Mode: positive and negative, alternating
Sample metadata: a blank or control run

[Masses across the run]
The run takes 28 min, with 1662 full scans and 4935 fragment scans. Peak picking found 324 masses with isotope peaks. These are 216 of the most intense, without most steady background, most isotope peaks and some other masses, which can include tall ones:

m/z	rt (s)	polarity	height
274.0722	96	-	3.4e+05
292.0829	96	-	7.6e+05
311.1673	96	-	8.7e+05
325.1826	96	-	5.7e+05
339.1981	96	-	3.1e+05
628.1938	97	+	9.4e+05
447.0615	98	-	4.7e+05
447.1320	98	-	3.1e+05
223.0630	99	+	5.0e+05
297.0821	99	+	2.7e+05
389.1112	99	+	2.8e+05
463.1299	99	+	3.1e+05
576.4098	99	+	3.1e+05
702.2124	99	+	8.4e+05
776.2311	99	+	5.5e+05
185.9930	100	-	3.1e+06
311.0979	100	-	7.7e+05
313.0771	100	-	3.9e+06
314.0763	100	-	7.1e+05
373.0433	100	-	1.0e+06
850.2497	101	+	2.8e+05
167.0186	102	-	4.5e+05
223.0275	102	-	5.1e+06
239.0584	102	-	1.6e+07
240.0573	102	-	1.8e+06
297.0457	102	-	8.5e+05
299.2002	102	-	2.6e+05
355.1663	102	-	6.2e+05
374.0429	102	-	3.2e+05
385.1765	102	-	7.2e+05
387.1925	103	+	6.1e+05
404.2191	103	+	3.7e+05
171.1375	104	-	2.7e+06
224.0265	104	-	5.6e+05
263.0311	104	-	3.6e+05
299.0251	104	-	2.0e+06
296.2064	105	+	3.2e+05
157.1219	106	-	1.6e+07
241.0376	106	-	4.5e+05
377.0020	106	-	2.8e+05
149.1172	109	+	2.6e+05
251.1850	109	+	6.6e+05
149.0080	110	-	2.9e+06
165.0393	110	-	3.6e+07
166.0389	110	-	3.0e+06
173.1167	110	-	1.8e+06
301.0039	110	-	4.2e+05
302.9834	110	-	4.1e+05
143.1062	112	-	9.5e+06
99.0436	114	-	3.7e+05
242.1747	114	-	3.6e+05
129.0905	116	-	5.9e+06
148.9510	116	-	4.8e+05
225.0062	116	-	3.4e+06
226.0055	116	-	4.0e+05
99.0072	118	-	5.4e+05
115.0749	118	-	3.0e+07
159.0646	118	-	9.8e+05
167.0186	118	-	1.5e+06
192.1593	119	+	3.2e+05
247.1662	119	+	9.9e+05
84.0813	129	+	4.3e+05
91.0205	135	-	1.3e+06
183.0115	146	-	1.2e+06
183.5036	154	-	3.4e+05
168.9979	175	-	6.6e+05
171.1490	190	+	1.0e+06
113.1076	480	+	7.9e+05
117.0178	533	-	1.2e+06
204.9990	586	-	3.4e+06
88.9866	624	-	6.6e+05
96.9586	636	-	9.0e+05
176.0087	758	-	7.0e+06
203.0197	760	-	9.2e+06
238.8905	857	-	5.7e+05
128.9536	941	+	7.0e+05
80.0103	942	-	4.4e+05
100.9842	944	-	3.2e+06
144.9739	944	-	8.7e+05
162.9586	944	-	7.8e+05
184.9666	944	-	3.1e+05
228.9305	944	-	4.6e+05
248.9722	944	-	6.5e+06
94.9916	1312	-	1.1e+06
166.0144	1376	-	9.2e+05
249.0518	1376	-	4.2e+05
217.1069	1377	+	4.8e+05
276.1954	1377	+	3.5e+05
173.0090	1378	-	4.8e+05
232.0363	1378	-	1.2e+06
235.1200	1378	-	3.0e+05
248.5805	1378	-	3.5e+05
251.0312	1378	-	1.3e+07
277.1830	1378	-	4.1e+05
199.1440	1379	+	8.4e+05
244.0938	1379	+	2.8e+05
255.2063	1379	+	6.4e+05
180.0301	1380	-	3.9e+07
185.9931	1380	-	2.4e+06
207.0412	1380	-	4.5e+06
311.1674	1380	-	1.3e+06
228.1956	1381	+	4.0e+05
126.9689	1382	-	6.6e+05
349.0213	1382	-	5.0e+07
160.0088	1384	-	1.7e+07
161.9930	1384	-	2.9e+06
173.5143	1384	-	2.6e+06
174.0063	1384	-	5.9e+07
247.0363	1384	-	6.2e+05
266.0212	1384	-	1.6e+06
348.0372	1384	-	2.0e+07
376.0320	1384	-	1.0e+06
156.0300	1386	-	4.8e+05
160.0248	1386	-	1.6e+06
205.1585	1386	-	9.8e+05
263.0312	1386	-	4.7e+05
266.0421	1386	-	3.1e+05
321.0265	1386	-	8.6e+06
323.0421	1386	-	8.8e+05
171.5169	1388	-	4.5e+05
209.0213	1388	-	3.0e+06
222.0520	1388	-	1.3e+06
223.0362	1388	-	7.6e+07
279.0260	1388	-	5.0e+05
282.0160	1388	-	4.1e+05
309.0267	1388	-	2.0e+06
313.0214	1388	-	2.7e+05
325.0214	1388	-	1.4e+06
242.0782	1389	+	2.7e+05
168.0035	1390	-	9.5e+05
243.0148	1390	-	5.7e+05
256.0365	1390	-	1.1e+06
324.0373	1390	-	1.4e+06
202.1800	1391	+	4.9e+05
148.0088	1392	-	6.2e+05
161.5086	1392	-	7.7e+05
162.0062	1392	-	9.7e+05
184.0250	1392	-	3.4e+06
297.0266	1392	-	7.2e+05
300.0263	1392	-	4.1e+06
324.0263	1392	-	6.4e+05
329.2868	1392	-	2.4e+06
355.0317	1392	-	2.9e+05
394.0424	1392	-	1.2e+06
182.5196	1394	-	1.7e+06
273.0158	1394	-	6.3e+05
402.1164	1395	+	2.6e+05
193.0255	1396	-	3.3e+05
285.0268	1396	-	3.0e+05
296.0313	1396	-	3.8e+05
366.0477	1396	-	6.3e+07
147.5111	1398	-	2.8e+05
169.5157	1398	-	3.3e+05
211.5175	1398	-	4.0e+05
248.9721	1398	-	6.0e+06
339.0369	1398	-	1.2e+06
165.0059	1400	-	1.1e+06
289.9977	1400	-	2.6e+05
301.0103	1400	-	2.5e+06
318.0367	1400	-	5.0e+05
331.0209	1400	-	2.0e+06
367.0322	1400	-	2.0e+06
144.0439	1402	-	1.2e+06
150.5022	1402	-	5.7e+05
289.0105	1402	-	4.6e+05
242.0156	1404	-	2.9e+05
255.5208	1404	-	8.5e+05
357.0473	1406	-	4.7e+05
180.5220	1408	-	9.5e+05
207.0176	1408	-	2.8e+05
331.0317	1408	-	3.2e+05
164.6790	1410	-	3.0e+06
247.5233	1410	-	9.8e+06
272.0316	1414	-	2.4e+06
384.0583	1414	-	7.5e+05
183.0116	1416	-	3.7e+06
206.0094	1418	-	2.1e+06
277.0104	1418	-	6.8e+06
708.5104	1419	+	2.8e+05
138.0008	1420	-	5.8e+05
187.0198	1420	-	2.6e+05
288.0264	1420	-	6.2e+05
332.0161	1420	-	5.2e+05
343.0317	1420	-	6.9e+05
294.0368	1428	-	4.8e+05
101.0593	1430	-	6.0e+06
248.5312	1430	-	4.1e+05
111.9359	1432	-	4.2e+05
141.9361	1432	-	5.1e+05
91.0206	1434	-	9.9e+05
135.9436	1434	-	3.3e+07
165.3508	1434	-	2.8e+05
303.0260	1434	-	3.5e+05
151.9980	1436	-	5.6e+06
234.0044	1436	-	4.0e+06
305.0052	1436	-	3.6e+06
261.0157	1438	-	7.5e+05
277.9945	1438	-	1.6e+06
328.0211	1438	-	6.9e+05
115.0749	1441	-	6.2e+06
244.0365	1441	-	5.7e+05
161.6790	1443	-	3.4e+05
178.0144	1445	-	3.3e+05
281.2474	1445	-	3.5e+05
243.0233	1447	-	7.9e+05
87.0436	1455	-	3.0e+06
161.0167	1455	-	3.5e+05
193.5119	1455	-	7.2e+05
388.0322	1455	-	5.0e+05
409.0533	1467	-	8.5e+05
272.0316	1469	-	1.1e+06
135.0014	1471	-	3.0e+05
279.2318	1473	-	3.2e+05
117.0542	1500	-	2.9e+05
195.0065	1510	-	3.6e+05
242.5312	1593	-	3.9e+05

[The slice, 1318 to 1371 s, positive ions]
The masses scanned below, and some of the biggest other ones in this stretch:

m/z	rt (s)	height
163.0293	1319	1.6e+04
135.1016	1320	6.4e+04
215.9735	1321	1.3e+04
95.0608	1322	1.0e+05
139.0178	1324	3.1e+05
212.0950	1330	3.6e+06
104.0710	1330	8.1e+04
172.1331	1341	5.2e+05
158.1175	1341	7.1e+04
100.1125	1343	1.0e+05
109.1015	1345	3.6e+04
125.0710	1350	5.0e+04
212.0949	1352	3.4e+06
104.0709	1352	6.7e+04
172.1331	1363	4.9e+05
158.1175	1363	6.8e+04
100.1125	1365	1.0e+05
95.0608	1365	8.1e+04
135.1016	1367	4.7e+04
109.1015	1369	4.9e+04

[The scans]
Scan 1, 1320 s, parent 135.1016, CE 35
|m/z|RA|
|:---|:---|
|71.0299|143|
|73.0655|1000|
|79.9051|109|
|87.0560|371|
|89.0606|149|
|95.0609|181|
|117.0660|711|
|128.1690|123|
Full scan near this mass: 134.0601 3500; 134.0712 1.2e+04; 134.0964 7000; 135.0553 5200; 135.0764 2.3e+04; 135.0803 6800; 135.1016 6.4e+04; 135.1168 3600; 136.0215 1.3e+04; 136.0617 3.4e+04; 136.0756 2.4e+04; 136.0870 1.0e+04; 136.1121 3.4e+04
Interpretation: [M+H]+ of C6H14O3; a weak lead is 2-(2-Ethoxyethoxy)ethanol, CCOCCOCCO or something close to it. Much of the strong signal is not assigned to this ion.

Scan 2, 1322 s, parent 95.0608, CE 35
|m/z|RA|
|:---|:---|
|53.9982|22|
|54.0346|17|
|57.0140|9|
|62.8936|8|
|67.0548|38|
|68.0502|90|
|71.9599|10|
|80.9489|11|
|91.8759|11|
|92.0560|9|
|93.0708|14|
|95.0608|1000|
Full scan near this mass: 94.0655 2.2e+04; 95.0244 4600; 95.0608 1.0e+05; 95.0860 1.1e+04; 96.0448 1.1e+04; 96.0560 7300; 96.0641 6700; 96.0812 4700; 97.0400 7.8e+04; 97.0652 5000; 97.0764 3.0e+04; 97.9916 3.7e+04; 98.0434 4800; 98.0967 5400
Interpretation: Ion formula C5H7N2+; adduct and structure open. A better scan would help confirm this. Confidence 0.95.
Assigned peaks: 54.0346 C3H4N+ (loss of C2H3N); 68.0502 C4H6N+ (loss of HCN); 95.0608 precursor
Possible structures for C5H6N2 [M+H]+ (probability): 22% 2-methylpyrazine, Cc1cnccn1; 4% 1-Vinylimidazole, C=Cn1ccnc1; 4% 3-Pyridinamine, Nc1cccnc1; 70% none of these

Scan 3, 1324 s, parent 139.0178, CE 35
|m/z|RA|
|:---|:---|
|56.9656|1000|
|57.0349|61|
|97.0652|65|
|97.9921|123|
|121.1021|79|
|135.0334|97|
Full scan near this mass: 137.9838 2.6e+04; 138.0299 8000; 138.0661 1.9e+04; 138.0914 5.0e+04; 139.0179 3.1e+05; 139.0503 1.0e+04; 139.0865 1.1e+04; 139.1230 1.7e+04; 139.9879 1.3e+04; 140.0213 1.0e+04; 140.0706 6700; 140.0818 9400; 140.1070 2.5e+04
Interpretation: Likely calcium adduct ion: CaC4H7N2O+. Confidence 0.79.

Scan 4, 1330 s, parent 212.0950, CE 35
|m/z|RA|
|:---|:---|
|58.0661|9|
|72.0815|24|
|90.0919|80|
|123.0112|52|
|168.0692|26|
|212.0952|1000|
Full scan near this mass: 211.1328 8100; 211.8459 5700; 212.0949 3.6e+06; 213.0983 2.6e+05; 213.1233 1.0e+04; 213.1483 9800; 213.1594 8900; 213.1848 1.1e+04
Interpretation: Ion formula C7H18NO4S+; adduct and structure open. Confidence 1.00. Likely class: Organic sulfonic acids and derivatives.
Assigned peaks: 58.0661 C3H8N+ (loss of C4H10O4S); 72.0815 C4H10N+ (loss of C3H8O4S); 90.0919 C4H12NO+ (loss of C3H6O3S); 123.0112 C3H7O3S+ (loss of C4H11NO); 168.0692 C5H14NO3S+ (loss of C2H4O); 212.0952 precursor

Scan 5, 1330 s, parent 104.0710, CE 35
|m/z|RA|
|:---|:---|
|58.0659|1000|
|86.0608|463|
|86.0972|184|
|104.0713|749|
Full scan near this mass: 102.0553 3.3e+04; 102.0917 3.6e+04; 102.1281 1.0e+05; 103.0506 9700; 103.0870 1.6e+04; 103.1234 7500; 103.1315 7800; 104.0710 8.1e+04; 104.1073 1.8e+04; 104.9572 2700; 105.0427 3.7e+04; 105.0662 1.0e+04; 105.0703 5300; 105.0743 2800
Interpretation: Ion formula C4H10NO2+; adduct and structure open. Confidence 0.97.
Assigned peaks: 58.0659 C3H8N+ (loss of CH2O2); 86.0608 C4H8NO+ (loss of H2O); 104.0713 precursor

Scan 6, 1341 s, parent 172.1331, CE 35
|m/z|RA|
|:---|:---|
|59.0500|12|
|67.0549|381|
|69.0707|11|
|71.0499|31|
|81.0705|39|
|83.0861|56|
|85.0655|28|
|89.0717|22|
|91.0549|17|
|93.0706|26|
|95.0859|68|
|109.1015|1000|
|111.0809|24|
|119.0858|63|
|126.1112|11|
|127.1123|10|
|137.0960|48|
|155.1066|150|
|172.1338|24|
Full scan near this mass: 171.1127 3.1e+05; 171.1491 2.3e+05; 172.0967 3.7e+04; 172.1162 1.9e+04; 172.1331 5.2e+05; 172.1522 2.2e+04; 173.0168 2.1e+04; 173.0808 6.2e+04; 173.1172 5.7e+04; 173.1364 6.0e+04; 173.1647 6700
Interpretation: Ion formula C9H18NO2+; adduct and structure open. Confidence 1.00.
Assigned peaks: 67.0549 C5H7+ (loss of C4H11NO2); 83.0861 C6H11+ (loss of C3H7NO2); 95.0859 C7H11+ (loss of C2H7NO2); 109.1015 C8H13+ (loss of CH5NO2); 119.0858 C9H11+ (loss of 2 H2O + NH3); 137.0960 C9H13O+ (loss of H2O + NH3); 155.1066 C9H15O2+ (loss of NH3); 172.1338 precursor

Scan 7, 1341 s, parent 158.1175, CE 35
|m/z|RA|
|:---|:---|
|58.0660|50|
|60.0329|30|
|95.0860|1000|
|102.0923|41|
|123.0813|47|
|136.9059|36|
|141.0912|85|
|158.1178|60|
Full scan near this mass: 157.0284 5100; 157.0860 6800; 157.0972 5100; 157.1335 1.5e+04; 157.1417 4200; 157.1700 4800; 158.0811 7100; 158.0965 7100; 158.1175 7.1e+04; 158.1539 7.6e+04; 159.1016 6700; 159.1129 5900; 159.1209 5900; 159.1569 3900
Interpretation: Ion formula C8H16NO2+; adduct and structure open. Confidence 1.00.
Assigned peaks: 58.0660 C3H8N+ (loss of C5H8O2); 95.0860 C7H11+ (loss of CH5NO2); 102.0923 C5H12NO+ (loss of C3H4O); 123.0813 C8H11O+ (loss of H2O + NH3); 141.0912 C8H13O2+ (loss of NH3); 158.1178 precursor

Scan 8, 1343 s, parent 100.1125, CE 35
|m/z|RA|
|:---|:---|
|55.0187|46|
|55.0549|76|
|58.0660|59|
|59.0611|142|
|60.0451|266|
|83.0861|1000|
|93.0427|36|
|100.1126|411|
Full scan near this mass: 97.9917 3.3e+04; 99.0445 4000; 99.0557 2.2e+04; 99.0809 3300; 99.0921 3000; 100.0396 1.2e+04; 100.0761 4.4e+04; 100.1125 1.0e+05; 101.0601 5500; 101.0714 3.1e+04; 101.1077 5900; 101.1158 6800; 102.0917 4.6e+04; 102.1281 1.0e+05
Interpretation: Ion formula C6H14N+; adduct and structure open. Confidence 1.00. Likely class: Organonitrogen compounds.
Assigned peaks: 55.0549 C4H7+ (loss of C2H7N); 58.0660 C3H8N+ (loss of C3H6); 83.0861 C6H11+ (loss of NH3); 100.1126 precursor

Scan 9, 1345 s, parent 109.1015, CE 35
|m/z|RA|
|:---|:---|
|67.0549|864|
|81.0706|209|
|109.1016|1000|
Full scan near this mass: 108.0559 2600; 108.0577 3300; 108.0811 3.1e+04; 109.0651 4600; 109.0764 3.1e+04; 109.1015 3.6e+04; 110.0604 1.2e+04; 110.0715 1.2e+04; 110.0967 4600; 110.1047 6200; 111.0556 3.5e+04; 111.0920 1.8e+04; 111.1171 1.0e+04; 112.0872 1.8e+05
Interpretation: Ion formula C8H13+; adduct and structure open. Confidence 1.00.
Assigned peaks: 67.0549 C5H7+ (loss of C3H6); 81.0706 C6H9+ (loss of C2H4); 109.1016 precursor

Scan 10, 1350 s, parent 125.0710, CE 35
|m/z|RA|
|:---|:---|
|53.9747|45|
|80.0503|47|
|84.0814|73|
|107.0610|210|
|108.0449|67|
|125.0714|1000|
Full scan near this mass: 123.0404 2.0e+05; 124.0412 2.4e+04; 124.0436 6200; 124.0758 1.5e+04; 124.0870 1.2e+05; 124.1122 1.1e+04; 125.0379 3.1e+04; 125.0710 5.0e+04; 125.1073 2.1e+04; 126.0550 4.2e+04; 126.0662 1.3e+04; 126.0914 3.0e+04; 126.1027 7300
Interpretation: Ion C6H9N2O+, likely [M+H]+ of C6H8N2O; structure open. Confidence 0.80. The spectrum may be mixed.
Assigned peaks: 80.0503 C5H6N+ (loss of CH3NO); 107.0610 C6H7N2+ (loss of H2O); 108.0449 C6H6NO+ (loss of NH3); 125.0714 precursor
Possible structures for C6H8N2O [M+H]+ (probability): 30% 2,4-diaminophenol, Nc1ccc(O)c(N)c1; 70% none of these

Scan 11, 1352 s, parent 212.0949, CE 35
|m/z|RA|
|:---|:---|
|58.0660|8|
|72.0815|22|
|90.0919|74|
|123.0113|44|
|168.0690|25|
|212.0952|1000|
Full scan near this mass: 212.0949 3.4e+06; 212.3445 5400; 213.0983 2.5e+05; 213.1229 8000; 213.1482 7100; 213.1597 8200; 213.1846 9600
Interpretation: Ion formula C7H18NO4S+; adduct and structure open. Confidence 1.00. Likely class: Organic sulfonic acids and derivatives.
Assigned peaks: 58.0660 C3H8N+ (loss of C4H10O4S); 72.0815 C4H10N+ (loss of C3H8O4S); 90.0919 C4H12NO+ (loss of C3H6O3S); 123.0113 C3H7O3S+ (loss of C4H11NO); 168.0690 C5H14NO3S+ (loss of C2H4O); 212.0952 precursor

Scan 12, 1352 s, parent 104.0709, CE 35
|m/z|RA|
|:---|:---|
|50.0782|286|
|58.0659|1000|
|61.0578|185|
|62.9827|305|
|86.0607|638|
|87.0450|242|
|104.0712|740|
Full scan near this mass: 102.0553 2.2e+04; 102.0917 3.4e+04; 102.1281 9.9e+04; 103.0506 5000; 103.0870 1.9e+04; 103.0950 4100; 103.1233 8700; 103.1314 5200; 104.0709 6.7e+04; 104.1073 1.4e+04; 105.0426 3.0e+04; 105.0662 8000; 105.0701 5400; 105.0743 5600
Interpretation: Ion C4H10NO2+, likely [M+H]+ of C4H9NO2; structure open. Confidence 0.80.
Assigned peaks: 58.0659 C3H8N+ (loss of CH2O2); 86.0607 C4H8NO+ (loss of H2O); 87.0450 C4H7O2+ (loss of NH3); 104.0712 precursor

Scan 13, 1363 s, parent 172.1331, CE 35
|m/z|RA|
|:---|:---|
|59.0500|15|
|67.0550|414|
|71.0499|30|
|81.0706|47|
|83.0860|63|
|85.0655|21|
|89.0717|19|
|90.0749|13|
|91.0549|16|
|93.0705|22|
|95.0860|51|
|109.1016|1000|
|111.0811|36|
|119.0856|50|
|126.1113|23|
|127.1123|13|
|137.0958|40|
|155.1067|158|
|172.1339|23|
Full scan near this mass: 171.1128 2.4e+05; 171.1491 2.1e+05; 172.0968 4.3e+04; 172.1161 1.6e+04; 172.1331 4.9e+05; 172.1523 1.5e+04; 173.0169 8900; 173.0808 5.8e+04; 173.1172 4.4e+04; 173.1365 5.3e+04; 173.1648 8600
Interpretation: Ion formula C9H18NO2+; adduct and structure open. Confidence 1.00.
Assigned peaks: 67.0550 C5H7+ (loss of C4H11NO2); 81.0706 C6H9+ (loss of C3H9NO2); 83.0860 C6H11+ (loss of C3H7NO2); 95.0860 C7H11+ (loss of C2H7NO2); 109.1016 C8H13+ (loss of CH5NO2); 119.0856 C9H11+ (loss of 2 H2O + NH3); 155.1067 C9H15O2+ (loss of NH3); 172.1339 precursor

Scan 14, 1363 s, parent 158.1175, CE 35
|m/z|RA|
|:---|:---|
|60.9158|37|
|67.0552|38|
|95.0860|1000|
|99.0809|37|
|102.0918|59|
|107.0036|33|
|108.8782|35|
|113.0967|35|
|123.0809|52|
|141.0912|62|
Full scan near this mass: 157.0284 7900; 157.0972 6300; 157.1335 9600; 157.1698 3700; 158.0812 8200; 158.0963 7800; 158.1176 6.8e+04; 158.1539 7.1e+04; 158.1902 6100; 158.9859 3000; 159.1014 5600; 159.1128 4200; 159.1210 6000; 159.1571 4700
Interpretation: Ion formula C8H16NO2+; adduct and structure open. Confidence 1.00.
Assigned peaks: 95.0860 C7H11+ (loss of CH5NO2); 102.0918 C5H12NO+ (loss of C3H4O); 123.0809 C8H11O+ (loss of H2O + NH3); 141.0912 C8H13O2+ (loss of NH3)

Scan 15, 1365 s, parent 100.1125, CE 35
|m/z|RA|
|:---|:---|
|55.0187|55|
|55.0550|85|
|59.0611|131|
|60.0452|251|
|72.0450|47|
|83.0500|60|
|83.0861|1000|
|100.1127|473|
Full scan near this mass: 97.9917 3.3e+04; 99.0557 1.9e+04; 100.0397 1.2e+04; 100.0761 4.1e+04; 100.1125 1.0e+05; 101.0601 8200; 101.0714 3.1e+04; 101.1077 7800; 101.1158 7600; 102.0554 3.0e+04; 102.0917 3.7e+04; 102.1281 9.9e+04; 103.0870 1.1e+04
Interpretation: Ion formula C6H14N+; adduct and structure open. Confidence 1.00. Likely class: Organonitrogen compounds.
Assigned peaks: 55.0550 C4H7+ (loss of C2H7N); 83.0861 C6H11+ (loss of NH3); 100.1127 precursor

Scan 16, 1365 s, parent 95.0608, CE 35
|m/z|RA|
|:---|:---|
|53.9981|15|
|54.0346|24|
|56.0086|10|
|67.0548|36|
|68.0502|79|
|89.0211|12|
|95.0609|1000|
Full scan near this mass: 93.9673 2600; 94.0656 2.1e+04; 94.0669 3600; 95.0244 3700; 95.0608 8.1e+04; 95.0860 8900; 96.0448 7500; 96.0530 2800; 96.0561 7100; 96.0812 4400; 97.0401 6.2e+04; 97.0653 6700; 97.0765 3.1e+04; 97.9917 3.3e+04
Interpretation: Ion formula C5H7N2+; adduct and structure open. Confidence 0.92.
Assigned peaks: 54.0346 C3H4N+ (loss of C2H3N); 68.0502 C4H6N+ (loss of HCN); 95.0609 precursor

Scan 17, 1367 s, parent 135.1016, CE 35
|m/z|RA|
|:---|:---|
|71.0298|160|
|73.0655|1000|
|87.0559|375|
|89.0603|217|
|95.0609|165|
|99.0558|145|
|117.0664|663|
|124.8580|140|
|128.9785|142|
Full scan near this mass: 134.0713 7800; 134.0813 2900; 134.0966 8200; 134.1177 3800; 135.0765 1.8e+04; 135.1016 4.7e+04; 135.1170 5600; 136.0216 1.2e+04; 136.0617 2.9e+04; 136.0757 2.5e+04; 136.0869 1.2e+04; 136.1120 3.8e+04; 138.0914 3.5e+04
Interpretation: Ion C6H15O3+, likely [M+H]+ of C6H14O3; structure open. Much of the strong signal is not assigned to this ion.

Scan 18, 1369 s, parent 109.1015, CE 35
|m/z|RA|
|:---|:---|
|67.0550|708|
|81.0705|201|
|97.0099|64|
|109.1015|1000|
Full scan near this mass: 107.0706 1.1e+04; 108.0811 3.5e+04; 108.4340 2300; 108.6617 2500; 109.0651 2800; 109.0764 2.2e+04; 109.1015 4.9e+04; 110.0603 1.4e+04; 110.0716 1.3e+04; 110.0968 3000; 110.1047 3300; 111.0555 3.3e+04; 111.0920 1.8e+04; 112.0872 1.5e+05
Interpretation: Ion formula C8H13+; adduct and structure open. Confidence 0.93.
Assigned peaks: 67.0550 C5H7+ (loss of C3H6); 81.0705 C6H9+ (loss of C2H4); 109.1015 precursor

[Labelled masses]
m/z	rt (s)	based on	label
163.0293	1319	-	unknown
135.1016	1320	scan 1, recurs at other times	tentatively 2-(2-Ethoxyethoxy)ethanol or an isomer, C6H14O3 [M+H]+ (the spectrum may be mixed), usually a lab contaminant (perhaps background, or a peak's tail)
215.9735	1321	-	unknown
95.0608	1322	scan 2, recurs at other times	probably C5H7N2+ (perhaps background, or a peak's tail)
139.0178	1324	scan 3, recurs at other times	probably a calcium adduct ion (perhaps background, or a peak's tail)
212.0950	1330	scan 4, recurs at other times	C7H18NO4S+ (perhaps background, or a peak's tail)
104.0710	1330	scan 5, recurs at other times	C4H10NO2+ (perhaps background, or a peak's tail)
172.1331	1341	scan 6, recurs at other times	C9H18NO2+ (perhaps background, or a peak's tail)
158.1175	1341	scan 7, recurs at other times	C8H16NO2+ (perhaps background, or a peak's tail)
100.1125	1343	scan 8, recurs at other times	C6H14N+ (perhaps background, or a peak's tail)
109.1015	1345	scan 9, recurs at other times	C8H13+ (perhaps background, or a peak's tail)
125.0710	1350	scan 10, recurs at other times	probably C6H8N2O [M+H]+ (the spectrum may be mixed) (perhaps background, or a peak's tail)
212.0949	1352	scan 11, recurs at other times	C7H18NO4S+ (perhaps background, or a peak's tail)
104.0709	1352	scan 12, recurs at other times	probably C4H9NO2 [M+H]+ (perhaps background, or a peak's tail)
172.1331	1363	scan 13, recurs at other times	C9H18NO2+ (perhaps background, or a peak's tail)
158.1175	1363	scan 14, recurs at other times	C8H16NO2+ (perhaps background, or a peak's tail)
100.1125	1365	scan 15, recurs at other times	C6H14N+ (perhaps background, or a peak's tail)
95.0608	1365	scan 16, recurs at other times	C5H7N2+ (perhaps background, or a peak's tail)
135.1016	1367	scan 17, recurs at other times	probably C6H14O3 [M+H]+ (the spectrum may be mixed) (perhaps background, or a peak's tail)
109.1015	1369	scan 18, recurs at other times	C8H13+ (perhaps background, or a peak's tail)